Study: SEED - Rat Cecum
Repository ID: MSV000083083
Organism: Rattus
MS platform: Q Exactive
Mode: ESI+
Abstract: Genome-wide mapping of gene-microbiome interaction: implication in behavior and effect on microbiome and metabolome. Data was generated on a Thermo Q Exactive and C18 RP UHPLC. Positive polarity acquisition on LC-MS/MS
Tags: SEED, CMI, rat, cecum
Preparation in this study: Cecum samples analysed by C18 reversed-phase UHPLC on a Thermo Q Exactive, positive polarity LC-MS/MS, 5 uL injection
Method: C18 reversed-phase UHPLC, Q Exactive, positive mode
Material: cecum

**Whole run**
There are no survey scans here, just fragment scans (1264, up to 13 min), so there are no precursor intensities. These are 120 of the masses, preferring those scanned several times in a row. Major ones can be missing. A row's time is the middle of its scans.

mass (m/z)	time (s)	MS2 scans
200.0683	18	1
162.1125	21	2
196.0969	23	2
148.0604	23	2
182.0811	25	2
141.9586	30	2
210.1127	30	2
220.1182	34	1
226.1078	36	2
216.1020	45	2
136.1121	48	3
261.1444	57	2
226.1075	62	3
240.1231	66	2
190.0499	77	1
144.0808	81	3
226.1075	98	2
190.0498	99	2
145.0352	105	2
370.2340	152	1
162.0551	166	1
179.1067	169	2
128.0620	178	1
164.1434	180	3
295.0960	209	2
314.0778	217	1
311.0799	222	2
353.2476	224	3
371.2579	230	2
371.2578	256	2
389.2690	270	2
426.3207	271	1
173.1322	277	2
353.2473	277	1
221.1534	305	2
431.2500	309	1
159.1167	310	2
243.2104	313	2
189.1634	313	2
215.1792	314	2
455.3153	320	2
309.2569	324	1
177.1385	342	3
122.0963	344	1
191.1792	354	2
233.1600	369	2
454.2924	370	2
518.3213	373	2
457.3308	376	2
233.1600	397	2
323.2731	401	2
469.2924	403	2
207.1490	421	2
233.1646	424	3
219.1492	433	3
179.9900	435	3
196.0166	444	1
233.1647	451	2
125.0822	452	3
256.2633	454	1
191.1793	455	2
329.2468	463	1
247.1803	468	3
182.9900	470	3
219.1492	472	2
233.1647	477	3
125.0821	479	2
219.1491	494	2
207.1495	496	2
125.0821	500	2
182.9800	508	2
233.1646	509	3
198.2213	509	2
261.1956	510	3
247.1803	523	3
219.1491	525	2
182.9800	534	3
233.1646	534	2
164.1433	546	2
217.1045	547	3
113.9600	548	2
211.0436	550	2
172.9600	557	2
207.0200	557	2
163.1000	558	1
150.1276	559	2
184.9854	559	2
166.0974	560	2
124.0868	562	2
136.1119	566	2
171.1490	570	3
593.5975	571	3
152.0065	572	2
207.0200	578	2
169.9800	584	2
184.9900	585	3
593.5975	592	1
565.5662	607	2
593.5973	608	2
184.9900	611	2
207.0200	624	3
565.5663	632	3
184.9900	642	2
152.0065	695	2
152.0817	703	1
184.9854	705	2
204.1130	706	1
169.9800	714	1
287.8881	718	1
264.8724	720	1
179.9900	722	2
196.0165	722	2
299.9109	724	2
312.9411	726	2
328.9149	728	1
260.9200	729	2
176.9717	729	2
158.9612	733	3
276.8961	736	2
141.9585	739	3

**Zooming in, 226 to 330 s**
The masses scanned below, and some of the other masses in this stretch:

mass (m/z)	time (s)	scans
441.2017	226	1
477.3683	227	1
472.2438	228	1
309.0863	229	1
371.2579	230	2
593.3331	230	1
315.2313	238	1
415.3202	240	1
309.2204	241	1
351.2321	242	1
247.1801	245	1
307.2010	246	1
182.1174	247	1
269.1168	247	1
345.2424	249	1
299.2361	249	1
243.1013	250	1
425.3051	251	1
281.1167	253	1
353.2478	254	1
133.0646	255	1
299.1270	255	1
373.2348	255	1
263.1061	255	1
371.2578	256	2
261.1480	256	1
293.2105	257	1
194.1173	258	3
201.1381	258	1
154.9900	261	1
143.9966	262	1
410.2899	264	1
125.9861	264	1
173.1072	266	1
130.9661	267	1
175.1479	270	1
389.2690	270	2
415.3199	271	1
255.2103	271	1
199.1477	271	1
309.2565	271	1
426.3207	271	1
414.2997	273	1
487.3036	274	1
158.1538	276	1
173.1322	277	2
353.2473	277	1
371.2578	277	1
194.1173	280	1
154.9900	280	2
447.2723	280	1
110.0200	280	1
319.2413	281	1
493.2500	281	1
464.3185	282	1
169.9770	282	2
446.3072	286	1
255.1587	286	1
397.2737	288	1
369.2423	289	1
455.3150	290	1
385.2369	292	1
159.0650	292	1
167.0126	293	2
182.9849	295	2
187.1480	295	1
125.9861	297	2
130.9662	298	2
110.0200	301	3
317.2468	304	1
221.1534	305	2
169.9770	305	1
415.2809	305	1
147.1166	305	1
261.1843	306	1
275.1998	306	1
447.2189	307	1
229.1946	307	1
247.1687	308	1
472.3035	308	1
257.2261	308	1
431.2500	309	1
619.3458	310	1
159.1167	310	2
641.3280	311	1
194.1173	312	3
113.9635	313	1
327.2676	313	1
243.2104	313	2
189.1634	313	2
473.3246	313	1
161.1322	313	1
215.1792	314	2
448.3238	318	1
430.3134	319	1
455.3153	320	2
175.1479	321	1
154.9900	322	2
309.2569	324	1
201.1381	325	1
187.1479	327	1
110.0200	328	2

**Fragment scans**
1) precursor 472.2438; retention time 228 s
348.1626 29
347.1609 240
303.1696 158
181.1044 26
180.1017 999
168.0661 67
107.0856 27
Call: Fragments with one fitting formula: 168.0661 C8H10NO3+. Ranked ion formulas (unconfirmed): C25H34N3O6+, score 0.45.

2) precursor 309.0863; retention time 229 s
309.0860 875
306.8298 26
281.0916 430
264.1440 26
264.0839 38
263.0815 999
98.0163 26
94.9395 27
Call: Likely Flazin, O=C(O)c1cc2c([nH]c3ccccc32)c(-c2ccc(CO)o2)n1 (C17H12N2O4, [M+H]+). Estimated probability 0.75.
Peak formulas, by exact mass: 263.0815 C16H11N2O2+ loss of CH2O2; 281.0916 C16H13N2O3+ loss of CO; 309.0860 C17H13N2O4+ precursor
Structure candidates for C17H12N2O4 [M+H]+, most likely first: Flazin, O=C(O)c1cc2c([nH]c3ccccc32)c(-c2ccc(CO)o2)n1 75%; none of these 25%

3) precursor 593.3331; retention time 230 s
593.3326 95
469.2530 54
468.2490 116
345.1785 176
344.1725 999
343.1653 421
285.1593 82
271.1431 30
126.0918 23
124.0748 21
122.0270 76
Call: C33H45N4O6+; most likely C33H44N4O6 as [M+H]+. No structure assigned. Estimated probability 0.73. Likely class: Tetrapyrroles and derivatives.
Peak formulas, by exact mass: 285.1593 C17H21N2O2+; 343.1653 C19H23N2O4+; 344.1725 C19H24N2O4+•; 468.2490 C26H34N3O5+ loss of C7H11NO; 593.3326 C33H45N4O6+ precursor
Structure candidates for C33H44N4O6 [M+H]+, most likely first: CCC1=C(C)C(Cc2[nH]c(C=C3N=C(CC4NC(=O)C(C)C4CC)C(C)=C3CCC(=O)O)c(CCC(=O)O)c2C)NC1=O (in silico) 16%; none of these 84%

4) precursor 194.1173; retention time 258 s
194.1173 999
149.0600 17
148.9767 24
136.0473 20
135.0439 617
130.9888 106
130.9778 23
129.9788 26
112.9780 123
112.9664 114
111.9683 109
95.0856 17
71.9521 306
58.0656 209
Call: C11H16NO2+; most likely C11H16NO2 as [M]+. No structure assigned. Estimated probability 0.81.
Peak formulas, by exact mass: 58.0656 C3H8N+ loss of C8H8O2; 135.0439 C8H7O2+ loss of C3H9N; 194.1173 C11H16NO2+ precursor
Structure candidates for C11H16NO2 [M]+, most likely first: (4-carboxyphenyl)methyl-trimethylazanium, C[N+](C)(C)Cc1ccc(C(=O)O)cc1 48%; (3-carboxyphenyl)methyl-trimethylazanium, C[N+](C)(C)Cc1cccc(C(=O)O)c1 3%; none of these 49%

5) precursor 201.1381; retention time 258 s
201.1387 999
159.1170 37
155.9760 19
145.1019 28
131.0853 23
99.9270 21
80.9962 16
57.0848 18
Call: [M+H]+ of C13H16N2; best candidate, uncertain: tetrahydrozoline, c1ccc2c(c1)CCCC2C1=NCCN1. Estimated probability 0.55. Likely class: Tetralins.
Peak formulas, by exact mass: 131.0853 C10H11+ loss of C3H6N2; 145.1019 C11H13+ loss of C2H4N2; 159.1170 C12H15+ loss of CH2N2; 201.1387 C13H17N2+ precursor
Structure candidates for C13H16N2 [M+H]+, most likely first: tetrahydrozoline, c1ccc2c(c1)CCCC2C1=NCCN1 55%; Pethidine intermediate A, CN1CCC(C#N)(c2ccccc2)CC1 5%; CC1=C(NN)C=CC=CC=CC=CC=C1 4%; none of these 36%

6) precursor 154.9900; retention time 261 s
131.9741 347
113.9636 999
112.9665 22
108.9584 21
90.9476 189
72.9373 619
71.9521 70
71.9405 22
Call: Likely inorganic or metal-containing ion. Estimated probability 0.80.

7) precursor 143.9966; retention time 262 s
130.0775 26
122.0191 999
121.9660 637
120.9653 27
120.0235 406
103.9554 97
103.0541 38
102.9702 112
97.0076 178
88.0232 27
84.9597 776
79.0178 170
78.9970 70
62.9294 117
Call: Likely inorganic or metal-containing ion. A better scan would help confirm this. Estimated probability 0.78.

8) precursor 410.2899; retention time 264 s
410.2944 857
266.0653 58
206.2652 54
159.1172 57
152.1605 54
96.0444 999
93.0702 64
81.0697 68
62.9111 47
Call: Ranked ion formulas (unconfirmed): C23H40NO5+, score 0.74. If C23H40NO5+: assigned product ions: 159.1172 C12H15+, 96.0444 C5H6NO+, 93.0702 C7H9+, 81.0697 C6H9+.

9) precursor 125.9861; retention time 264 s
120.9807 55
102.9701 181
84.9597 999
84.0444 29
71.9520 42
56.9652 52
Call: Probably not a sample metabolite as such: calcium adduct ion, CaC3H4NO2+. Estimated probability 0.65.

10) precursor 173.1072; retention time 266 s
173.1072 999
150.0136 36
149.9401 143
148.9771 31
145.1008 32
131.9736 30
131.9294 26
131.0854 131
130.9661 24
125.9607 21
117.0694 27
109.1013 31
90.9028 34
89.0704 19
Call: The ion is C11H13N2+. A better scan would help confirm this.

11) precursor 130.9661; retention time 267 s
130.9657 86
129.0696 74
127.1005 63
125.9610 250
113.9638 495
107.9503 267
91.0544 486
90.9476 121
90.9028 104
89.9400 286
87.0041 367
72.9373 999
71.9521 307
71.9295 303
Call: Likely inorganic or metal-containing ion. Estimated probability 0.80.

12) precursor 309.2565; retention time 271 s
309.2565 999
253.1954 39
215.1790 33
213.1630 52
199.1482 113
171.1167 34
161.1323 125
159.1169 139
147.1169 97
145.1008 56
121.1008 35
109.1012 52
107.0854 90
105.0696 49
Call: Best ion formula, uncertain: C23H33+. This ion alone may not settle the call. Estimated probability 0.77.
Peak formulas, by exact mass: 105.0696 C8H9+; 107.0854 C8H11+; 109.1012 C8H13+; 121.1008 C9H13+ loss of C14H20; 145.1008 C11H13+ loss of C12H20; 147.1169 C11H15+ loss of C12H18; 159.1169 C12H15+ loss of C11H18; 161.1323 C12H17+ loss of C11H16; 171.1167 C13H15+ loss of C10H18; 199.1482 C15H19+ loss of C8H14; 213.1630 C16H21+ loss of C7H12; 215.1790 C16H23+ loss of C7H10; 253.1954 C19H25+ loss of C4H8; 309.2565 C23H33+ precursor

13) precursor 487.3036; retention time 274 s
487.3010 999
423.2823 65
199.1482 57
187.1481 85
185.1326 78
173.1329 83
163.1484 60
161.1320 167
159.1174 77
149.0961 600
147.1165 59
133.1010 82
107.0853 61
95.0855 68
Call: Fragments with one fitting formula: 173.1329 C13H17+, 163.1484 C12H19+, 161.1320 C12H17+, 159.1174 C12H15+, 149.0961 C10H13O+, 147.1165 C11H15+, 133.1010 C10H13+, 107.0853 C8H11+, 95.0855 C7H11+. Ranked ion formulas (unconfirmed): C29H43O6+, score 0.32.

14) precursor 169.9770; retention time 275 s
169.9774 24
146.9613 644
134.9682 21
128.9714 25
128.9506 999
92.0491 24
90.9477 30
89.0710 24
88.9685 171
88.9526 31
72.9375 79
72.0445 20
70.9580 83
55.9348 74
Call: Likely inorganic or metal-containing ion. Estimated probability 0.80.

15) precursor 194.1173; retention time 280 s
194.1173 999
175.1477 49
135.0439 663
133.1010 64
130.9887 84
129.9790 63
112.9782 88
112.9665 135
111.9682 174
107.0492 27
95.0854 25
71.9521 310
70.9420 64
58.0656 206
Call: C11H16NO2+; most likely C11H16NO2 as [M]+. No structure assigned. Estimated probability 0.80.
Peak formulas, by exact mass: 58.0656 C3H8N+ loss of C8H8O2; 107.0492 C7H7O+ loss of C4H9NO; 133.1010 C10H13+ loss of CH3NO2; 135.0439 C8H7O2+ loss of C3H9N; 194.1173 C11H16NO2+ precursor
Structure candidates for C11H16NO2 [M]+, most likely first: (4-carboxyphenyl)methyl-trimethylazanium, C[N+](C)(C)Cc1ccc(C(=O)O)cc1 48%; (3-carboxyphenyl)methyl-trimethylazanium, C[N+](C)(C)Cc1cccc(C(=O)O)c1 3%; none of these 49%

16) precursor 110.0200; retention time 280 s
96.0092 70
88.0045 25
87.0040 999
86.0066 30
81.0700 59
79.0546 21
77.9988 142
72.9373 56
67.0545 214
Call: No annotation.

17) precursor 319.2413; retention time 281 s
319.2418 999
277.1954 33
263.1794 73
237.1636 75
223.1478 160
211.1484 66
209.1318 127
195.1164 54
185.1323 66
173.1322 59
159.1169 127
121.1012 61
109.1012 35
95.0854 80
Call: Best ion formula, uncertain: C24H31+. Estimated probability 0.72.
Peak formulas, by exact mass: 95.0854 C7H11+; 109.1012 C8H13+; 121.1012 C9H13+ loss of C15H18; 159.1169 C12H15+ loss of C12H16; 173.1322 C13H17+ loss of C11H14; 185.1323 C14H17+ loss of C10H14; 195.1164 C15H15+ loss of C9H16; 209.1318 C16H17+ loss of C8H14; 211.1484 C16H19+ loss of C8H12; 223.1478 C17H19+ loss of C7H12; 237.1636 C18H21+ loss of C6H10; 263.1794 C20H23+ loss of C4H8; 277.1954 C21H25+ loss of C3H6; 319.2418 C24H31+ precursor

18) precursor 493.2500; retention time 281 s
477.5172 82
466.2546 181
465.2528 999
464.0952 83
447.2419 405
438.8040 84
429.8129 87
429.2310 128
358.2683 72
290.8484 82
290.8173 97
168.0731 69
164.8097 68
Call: Ranked ion formulas (unconfirmed): C32H33N2O3+, score 0.15.

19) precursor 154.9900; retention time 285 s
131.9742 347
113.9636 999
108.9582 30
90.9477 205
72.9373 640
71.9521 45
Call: Likely inorganic or metal-containing ion. Estimated probability 0.80.

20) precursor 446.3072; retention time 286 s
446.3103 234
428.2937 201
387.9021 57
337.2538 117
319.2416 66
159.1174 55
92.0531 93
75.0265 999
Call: Best ion formula, uncertain: C27H44NO2S+. Estimated probability 0.51.
Peak formulas, by exact mass: 75.0265 C3H7S+; 92.0531 C3H10NS+; 159.1174 C12H15+; 319.2416 C24H31+; 337.2538 C24H33O+; 446.3103 C27H44NO2S+ precursor
Structure candidates for C27H45NO3S [M+H-H2O]+, most likely first: CSCCNC(=O)CCC(C)C1CCC2C3C(=O)CC4CC(O)CCC4(C)C3CCC12C (in silico) 14%; none of these 86%

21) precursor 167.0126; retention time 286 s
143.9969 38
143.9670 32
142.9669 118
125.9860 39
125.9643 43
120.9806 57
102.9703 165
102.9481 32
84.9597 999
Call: Likely inorganic or metal-containing ion. Estimated probability 0.80.

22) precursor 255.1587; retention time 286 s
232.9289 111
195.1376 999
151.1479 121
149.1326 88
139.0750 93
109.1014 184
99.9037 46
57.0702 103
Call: C14H23O4+; most likely C14H22O4 as [M+H]+. No structure assigned. Estimated probability 0.88.
Peak formulas, by exact mass: 57.0702 C4H9+ loss of C10H14O4; 109.1014 C8H13+ loss of C6H10O4; 139.0750 C8H11O2+ loss of C6H12O2; 149.1326 C11H17+ loss of C3H6O4; 151.1479 C11H19+ loss of C3H4O4; 195.1376 C12H19O2+ loss of C2H4O2

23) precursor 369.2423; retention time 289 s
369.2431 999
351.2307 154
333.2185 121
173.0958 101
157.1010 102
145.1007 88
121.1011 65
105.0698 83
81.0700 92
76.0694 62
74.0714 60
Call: Best ion formula, uncertain: C24H33O3+. Estimated probability 0.85.
Peak formulas, by exact mass: 81.0700 C6H9+; 105.0698 C8H9+; 121.1011 C9H13+; 145.1007 C11H13+; 157.1010 C12H13+; 173.0958 C12H13O+ loss of C12H20O2; 351.2307 C24H31O2+ loss of H2O; 369.2431 C24H33O3+ precursor
Structure candidates, most likely first: CC12CCC=CC1=CC(CO)C1C2CCC2(C)C1C1CC1C21CCC(=O)O1 as [M+H]+ 22%; CC12CCC(O)CC1CCC1C2CCC23C(=O)C(C#CCO)=CC2CCC13 as [M+H]+ 7%; 7alpha,12alpha-dihydroxy-3-oxochol-4-en-24-oate, CC(CCC(=O)O)C1CCC2C3C(O)CC4=CC(=O)CCC4(C)C3CC(O)C12C as [M+H-2H2O]+ 6%; none of these 65%

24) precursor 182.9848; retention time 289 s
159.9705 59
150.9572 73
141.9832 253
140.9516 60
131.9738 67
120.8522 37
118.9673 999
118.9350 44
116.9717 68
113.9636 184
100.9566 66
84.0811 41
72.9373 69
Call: Likely inorganic or metal-containing ion. Estimated probability 0.80.

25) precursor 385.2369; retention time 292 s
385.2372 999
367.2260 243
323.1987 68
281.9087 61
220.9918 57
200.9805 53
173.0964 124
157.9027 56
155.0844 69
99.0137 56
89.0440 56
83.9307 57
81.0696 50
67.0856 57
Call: The ion is C24H33O4+.

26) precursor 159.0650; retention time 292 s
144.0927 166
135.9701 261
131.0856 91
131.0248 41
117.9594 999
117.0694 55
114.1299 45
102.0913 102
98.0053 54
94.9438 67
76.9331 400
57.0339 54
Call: Likely inorganic or metal-containing ion. Estimated probability 0.80.

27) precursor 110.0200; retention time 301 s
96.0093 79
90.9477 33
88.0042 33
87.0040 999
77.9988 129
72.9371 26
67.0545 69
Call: Likely inorganic or metal-containing ion. A better scan would help confirm this. Estimated probability 0.90.

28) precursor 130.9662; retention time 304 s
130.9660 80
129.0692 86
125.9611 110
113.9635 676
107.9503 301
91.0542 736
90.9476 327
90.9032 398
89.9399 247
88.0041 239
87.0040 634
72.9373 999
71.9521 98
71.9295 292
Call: Likely inorganic or metal-containing ion. Estimated probability 0.80.

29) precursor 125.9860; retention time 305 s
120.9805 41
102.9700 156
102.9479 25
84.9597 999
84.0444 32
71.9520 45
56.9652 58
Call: Probably not a sample metabolite as such: calcium adduct ion, CaC3H4NO2+. Estimated probability 0.65.

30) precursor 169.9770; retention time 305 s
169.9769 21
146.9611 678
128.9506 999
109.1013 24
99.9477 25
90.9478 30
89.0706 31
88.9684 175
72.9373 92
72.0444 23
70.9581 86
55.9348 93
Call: Likely inorganic or metal-containing ion. Estimated probability 0.80.

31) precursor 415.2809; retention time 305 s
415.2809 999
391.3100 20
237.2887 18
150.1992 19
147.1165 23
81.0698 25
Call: C24H40NaO4+; most likely C24H40O4 as [M+Na]+. No structure assigned.

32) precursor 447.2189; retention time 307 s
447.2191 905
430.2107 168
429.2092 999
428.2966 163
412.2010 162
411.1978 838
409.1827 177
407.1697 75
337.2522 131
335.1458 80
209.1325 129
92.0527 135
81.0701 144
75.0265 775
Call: Precursor loses H2O to 429.2092, 2 H2O to 411.1978. Fragments with one fitting formula: 81.0701 C6H9+. Ranked ion formulas (unconfirmed): C25H35O5S+, score 0.22.

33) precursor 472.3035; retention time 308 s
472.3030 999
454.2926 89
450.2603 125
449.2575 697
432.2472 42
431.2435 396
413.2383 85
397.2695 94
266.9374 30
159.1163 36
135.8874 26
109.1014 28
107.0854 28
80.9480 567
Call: Precursor loses H2O to 454.2926. Fragments with one fitting formula: 159.1163 C12H15+.

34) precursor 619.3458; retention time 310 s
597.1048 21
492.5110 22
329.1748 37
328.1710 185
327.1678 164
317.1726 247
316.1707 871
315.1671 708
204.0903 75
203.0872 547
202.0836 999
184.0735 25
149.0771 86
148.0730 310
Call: Likely Stercobilinogen, CCC1C(=O)NC(Cc2[nH]c(Cc3[nH]c(CC4NC(=O)C(C)C4CC)c(C)c3CCC(=O)O)c(CCC(=O)O)c2C)C1C (C33H48N4O6, [M+Na]+). Estimated probability 0.74.
Peak formulas, by exact mass: 148.0730 C7H11NNaO+; 202.0836 C10H13NNaO2+; 316.1707 C22H22NO+; 327.1678 C17H24N2NaO3+
Structure candidates for C33H48N4O6 [M+Na]+, most likely first: Stercobilinogen, CCC1C(=O)NC(Cc2[nH]c(Cc3[nH]c(CC4NC(=O)C(C)C4CC)c(C)c3CCC(=O)O)c(CCC(=O)O)c2C)C1C 74%; none of these 26%

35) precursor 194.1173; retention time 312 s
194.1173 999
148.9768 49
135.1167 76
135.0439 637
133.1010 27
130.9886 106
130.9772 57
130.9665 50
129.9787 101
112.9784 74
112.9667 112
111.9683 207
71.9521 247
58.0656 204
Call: C11H16NO2+; most likely C11H16NO2 as [M]+. No structure assigned. Estimated probability 0.73.
Peak formulas, by exact mass: 58.0656 C3H8N+ loss of C8H8O2; 133.1010 C10H13+ loss of CH3NO2; 135.0439 C8H7O2+ loss of C3H9N; 135.1167 C10H15+ loss of CHNO2; 194.1173 C11H16NO2+ precursor
Structure candidates for C11H16NO2 [M]+, most likely first: (4-carboxyphenyl)methyl-trimethylazanium, C[N+](C)(C)Cc1ccc(C(=O)O)cc1 53%; none of these 47%

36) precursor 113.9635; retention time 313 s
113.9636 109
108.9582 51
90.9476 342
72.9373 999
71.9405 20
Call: Probably not a sample metabolite as such: iron adduct ion, FeC2H4NO+. Estimated probability 0.97.

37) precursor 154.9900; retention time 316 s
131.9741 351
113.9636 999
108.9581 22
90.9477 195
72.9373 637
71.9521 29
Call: Likely inorganic or metal-containing ion. Estimated probability 0.80.

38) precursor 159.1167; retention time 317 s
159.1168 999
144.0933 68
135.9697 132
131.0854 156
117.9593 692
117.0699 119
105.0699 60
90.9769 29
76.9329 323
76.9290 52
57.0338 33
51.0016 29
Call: The ion is C12H15+. A better scan would help confirm this.

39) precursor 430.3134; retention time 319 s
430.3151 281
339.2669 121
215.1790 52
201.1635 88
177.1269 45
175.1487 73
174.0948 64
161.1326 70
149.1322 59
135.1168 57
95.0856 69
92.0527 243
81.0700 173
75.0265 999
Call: C27H44NOS+; most likely C27H47NO3S as [M+H-2H2O]+. No structure assigned. Estimated probability 0.80.
Peak formulas, by exact mass: 75.0265 C3H7S+; 81.0700 C6H9+; 92.0527 C3H10NS+; 95.0856 C7H11+; 135.1168 C10H15+; 149.1322 C11H17+; 161.1326 C12H17+; 174.0948 C8H16NOS+; 175.1487 C13H19+; 177.1269 C12H17O+; 201.1635 C15H21+; 215.1790 C16H23+; 339.2669 C24H35O+ loss of C3H9NS; 430.3151 C27H44NOS+ precursor
Structure candidates for C27H47NO3S [M+H-2H2O]+, most likely first: CSCCNC(=O)CCC(C)C1CCC2C3C(O)CC4CC(O)CCC4(C)C3CCC12C 24%; CSCCNC(=O)CCC(C)C1CCC2C3CC(O)C4CC(O)CCC4(C)C3CCC12C (in silico) 11%; CSCCNC(=O)CCC(C)C1CCC2C3CCC4CC(O)CCC4(C)C3CC(O)C12C 4%; none of these 61%

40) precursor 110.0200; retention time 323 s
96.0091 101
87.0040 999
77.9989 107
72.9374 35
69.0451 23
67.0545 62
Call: Likely inorganic or metal-containing ion. A better scan would help confirm this. Estimated probability 0.90.

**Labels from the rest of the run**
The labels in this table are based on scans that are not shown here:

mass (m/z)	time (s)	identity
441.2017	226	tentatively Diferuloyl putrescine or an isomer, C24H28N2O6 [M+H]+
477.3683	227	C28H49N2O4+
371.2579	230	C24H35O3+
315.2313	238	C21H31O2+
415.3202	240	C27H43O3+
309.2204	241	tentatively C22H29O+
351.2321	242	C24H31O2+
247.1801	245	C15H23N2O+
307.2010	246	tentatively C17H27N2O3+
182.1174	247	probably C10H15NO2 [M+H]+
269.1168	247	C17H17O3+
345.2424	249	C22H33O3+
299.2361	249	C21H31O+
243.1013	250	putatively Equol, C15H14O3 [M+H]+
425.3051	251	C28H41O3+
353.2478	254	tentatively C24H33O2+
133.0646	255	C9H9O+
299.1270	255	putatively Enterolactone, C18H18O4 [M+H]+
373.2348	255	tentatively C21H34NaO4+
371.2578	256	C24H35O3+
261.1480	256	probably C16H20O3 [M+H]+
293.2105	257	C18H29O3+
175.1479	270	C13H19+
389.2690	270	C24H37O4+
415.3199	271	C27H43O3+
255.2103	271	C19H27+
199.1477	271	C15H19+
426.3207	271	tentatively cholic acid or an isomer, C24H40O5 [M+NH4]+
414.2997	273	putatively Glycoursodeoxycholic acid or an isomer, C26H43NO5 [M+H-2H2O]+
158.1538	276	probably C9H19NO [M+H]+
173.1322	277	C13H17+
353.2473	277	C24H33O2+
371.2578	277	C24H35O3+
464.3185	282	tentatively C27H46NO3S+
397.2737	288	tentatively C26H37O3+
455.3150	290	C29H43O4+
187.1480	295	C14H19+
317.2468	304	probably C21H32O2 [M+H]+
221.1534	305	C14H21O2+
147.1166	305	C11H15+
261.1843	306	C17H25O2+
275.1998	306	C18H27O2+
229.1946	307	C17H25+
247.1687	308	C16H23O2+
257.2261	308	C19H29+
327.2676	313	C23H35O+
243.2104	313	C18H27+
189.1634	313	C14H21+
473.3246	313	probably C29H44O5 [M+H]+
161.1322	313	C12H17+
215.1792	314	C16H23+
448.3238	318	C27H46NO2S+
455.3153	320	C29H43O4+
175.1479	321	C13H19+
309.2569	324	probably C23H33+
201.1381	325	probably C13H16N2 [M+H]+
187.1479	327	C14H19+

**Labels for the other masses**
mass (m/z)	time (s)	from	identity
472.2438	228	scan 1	no label
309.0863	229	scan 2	likely Flazin, C17H12N2O4 [M+H]+
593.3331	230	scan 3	probably C33H44N4O6 [M+H]+
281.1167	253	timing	probably [M+H-H2O]+ of the molecule that gives 299.1270 (putatively Enterolactone)
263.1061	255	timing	probably [M+H-2H2O]+ of the molecule that gives 299.1270 (putatively Enterolactone)
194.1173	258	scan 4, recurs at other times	probably C11H16NO2 [M]+ (perhaps background, or a peak's tail)
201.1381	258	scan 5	tentatively tetrahydrozoline, C13H16N2 [M+H]+
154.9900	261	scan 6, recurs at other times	probably an inorganic or metal-containing ion (perhaps background, or a peak's tail)
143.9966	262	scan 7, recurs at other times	probably an inorganic or metal-containing ion (perhaps background, or a peak's tail)
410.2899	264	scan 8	no label
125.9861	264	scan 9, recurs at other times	probably a calcium adduct ion (perhaps background, or a peak's tail)
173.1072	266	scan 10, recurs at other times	probably C11H13N2+ (perhaps background, or a peak's tail)
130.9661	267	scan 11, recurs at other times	probably an inorganic or metal-containing ion (perhaps background, or a peak's tail)
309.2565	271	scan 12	tentatively C23H33+
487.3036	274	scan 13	no label
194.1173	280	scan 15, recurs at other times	probably C11H16NO2 [M]+ (perhaps background, or a peak's tail)
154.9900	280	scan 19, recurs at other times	probably an inorganic or metal-containing ion (perhaps background, or a peak's tail)
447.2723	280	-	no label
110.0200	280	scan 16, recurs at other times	no label (perhaps background, or a peak's tail)
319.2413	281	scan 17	tentatively C24H31+
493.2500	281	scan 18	no label
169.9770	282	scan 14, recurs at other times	probably an inorganic or metal-containing ion (perhaps background, or a peak's tail)
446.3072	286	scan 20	tentatively C27H44NO2S+
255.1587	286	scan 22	probably C14H22O4 [M+H]+
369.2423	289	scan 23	tentatively C24H33O3+
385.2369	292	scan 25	probably C24H33O4+
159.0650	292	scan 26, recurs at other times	probably an inorganic or metal-containing ion (perhaps background, or a peak's tail)
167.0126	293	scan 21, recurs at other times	probably an inorganic or metal-containing ion (perhaps background, or a peak's tail)
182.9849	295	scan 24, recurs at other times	probably an inorganic or metal-containing ion (perhaps background, or a peak's tail)
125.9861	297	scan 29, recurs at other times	probably a calcium adduct ion (perhaps background, or a peak's tail)
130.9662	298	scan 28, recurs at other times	probably an inorganic or metal-containing ion (perhaps background, or a peak's tail)
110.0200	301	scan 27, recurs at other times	probably an inorganic or metal-containing ion (perhaps background, or a peak's tail)
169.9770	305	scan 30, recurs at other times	probably an inorganic or metal-containing ion (perhaps background, or a peak's tail)
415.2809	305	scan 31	probably C24H40O4 [M+Na]+
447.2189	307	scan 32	no label
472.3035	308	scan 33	no label
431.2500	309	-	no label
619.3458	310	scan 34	likely Stercobilinogen, C33H48N4O6 [M+Na]+
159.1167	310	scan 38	probably C12H15+
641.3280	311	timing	probably [M+2Na-H]+ of the molecule that gives 619.3458 (likely Stercobilinogen)
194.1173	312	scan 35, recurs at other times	probably C11H16NO2 [M]+ (perhaps background, or a peak's tail)
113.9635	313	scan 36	probably an iron adduct ion
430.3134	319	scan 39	probably C27H47NO3S [M+H-2H2O]+
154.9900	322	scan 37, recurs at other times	probably an inorganic or metal-containing ion (perhaps background, or a peak's tail)
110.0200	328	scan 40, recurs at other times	probably an inorganic or metal-containing ion (perhaps background, or a peak's tail)

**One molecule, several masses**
- At 255 s, 3 masses probably come from one molecule, putatively Enterolactone (C18H18O4): 299.1270 [M+H]+, 281.1167 [M+H-H2O]+ and 263.1061 [M+H-2H2O]+.
- At 310 s, 2 masses probably come from one molecule, likely Stercobilinogen (C33H48N4O6): 619.3458 [M+Na]+ and 641.3280 [M+2Na-H]+.